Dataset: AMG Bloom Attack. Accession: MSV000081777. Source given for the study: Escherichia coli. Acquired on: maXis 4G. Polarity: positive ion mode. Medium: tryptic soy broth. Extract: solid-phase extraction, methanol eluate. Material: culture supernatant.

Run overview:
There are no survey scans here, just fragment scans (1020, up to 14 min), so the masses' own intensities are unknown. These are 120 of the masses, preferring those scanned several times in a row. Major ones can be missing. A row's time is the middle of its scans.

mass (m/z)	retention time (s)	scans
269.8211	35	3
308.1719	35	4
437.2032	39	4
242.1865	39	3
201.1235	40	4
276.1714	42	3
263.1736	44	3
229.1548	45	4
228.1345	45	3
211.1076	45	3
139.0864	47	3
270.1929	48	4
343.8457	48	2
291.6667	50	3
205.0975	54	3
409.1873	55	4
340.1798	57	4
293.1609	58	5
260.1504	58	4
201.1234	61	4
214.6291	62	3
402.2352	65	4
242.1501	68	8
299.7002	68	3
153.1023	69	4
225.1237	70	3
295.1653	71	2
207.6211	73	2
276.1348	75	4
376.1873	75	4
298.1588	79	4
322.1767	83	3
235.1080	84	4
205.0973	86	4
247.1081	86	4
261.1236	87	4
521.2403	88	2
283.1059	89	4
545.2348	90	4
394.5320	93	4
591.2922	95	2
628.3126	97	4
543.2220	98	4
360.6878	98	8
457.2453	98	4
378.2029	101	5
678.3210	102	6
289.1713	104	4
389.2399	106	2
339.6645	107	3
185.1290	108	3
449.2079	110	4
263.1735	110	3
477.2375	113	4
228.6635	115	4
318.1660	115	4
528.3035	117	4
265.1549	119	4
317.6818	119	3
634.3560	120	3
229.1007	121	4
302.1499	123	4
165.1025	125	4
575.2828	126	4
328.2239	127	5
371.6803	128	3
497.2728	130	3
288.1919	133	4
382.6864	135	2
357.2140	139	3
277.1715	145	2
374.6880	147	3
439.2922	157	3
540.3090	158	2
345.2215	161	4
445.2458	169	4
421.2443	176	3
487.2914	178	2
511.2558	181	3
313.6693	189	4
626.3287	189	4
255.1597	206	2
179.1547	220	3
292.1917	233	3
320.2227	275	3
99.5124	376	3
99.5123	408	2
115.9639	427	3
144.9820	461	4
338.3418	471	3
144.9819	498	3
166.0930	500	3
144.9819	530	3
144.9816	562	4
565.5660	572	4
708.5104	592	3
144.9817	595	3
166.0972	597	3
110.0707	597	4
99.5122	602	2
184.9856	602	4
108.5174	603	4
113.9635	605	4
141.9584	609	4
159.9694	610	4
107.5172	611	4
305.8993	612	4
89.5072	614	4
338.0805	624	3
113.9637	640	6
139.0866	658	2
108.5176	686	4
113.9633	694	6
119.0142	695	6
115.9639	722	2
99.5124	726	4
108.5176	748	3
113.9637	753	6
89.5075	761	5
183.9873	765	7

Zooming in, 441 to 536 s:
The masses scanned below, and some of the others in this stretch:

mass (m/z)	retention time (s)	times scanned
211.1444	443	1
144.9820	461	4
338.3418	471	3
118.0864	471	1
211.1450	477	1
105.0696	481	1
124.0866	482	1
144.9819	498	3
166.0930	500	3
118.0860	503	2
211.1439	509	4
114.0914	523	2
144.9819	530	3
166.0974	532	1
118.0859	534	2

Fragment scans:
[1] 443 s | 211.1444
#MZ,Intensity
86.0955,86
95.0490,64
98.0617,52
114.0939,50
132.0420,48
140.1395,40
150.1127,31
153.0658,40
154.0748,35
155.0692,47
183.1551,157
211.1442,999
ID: C11H19N2O2+; most likely C11H18N2O2 as [M+H]+. No structure assigned.

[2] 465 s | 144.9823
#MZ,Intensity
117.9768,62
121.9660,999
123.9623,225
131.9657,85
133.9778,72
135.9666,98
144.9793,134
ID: Reads as inorganic or metal-containing ion. (p = 0.80)

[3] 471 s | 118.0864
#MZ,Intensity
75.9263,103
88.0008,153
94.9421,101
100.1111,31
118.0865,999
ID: Composition C5H12NO2+; not identified further.

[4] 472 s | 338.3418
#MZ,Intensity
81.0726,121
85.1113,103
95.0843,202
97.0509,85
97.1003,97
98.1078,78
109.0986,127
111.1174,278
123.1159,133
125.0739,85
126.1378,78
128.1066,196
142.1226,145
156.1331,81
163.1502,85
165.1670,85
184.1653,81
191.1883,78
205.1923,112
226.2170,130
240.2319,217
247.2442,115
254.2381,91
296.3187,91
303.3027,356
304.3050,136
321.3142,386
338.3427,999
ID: C22H44NO+; most likely C22H43NO as [M+H]+. No structure assigned. (p = 0.90).
Assigned peaks: m/z 95.0843 C7H11+; m/z 97.1003 C7H13+; m/z 111.1174 C8H15+; m/z 123.1159 C9H15+; m/z 128.1066 C7H14NO+; m/z 142.1226 C8H16NO+; m/z 226.2170 C14H28NO+; m/z 240.2319 C15H30NO+ (C7H14 lost); m/z 303.3027 C22H39+ (H2O + NH3 lost); m/z 321.3142 C22H41O+ (NH3 lost); m/z 338.3427 precursor

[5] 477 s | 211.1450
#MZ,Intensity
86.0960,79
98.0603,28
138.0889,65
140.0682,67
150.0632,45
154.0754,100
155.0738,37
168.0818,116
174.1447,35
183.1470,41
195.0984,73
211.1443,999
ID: Composition C11H19N2O2+; not identified further. This scan alone may not settle the call.

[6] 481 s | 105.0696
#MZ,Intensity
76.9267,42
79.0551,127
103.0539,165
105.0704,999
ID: Composition C8H9+; not identified further.

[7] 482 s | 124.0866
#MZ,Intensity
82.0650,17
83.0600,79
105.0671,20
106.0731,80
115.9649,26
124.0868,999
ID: Composition C6H10N3+; not identified further.

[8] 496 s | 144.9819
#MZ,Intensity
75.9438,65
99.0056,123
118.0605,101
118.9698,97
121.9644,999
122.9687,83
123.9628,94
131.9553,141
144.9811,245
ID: Tentative composition C5H2N2NaS+. This scan alone may not settle the call. Some main peaks are unassigned, so the spectrum may be mixed.

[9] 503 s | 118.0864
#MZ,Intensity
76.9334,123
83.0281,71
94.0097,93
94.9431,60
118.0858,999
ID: Tentative composition C5H12NO2+.

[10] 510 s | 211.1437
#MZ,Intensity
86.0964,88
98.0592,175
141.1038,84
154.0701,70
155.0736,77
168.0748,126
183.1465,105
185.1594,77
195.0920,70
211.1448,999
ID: Tentative composition C11H19N2O2+.

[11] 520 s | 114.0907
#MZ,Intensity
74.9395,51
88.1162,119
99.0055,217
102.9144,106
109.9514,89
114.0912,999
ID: Tentative composition C6H12NO+.

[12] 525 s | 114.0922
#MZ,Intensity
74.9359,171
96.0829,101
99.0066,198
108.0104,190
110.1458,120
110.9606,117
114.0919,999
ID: Composition C6H12NO+; not identified further. This scan alone may not settle the call.

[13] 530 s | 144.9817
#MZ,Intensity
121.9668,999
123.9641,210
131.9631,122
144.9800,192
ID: Reads as inorganic or metal-containing ion. (p = 0.80)

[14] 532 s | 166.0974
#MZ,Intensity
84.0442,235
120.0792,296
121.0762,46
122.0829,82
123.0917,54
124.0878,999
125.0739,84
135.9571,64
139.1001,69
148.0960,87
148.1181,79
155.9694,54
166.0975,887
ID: C8H12N3O+; most likely C8H11N3O as [M+H]+. No structure assigned.

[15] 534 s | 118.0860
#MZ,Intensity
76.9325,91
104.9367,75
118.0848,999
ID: Tentative composition C5H12NO2+. This scan alone may not settle the call.

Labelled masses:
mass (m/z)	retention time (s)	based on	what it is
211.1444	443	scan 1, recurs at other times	probably C11H18N2O2 [M+H]+ (perhaps background, or a peak's tail)
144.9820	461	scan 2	probably an inorganic or metal-containing ion
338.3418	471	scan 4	probably C22H43NO [M+H]+
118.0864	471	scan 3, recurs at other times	probably C5H12NO2+ (perhaps background, or a peak's tail)
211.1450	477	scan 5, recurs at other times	probably C11H19N2O2+ (perhaps background, or a peak's tail)
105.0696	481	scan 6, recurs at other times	probably C8H9+ (perhaps background, or a peak's tail)
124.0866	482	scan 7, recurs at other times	probably C6H10N3+ (perhaps background, or a peak's tail)
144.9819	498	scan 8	tentatively C5H2N2NaS+ (the spectrum may be mixed)
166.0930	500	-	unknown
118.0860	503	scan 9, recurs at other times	tentatively C5H12NO2+ (perhaps background, or a peak's tail)
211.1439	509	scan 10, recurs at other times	tentatively C11H19N2O2+ (perhaps background, or a peak's tail)
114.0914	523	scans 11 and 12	tentatively C6H12NO+
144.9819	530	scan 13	probably an inorganic or metal-containing ion
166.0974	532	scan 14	probably C8H11N3O [M+H]+
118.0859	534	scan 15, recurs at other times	tentatively C5H12NO2+ (perhaps background, or a peak's tail)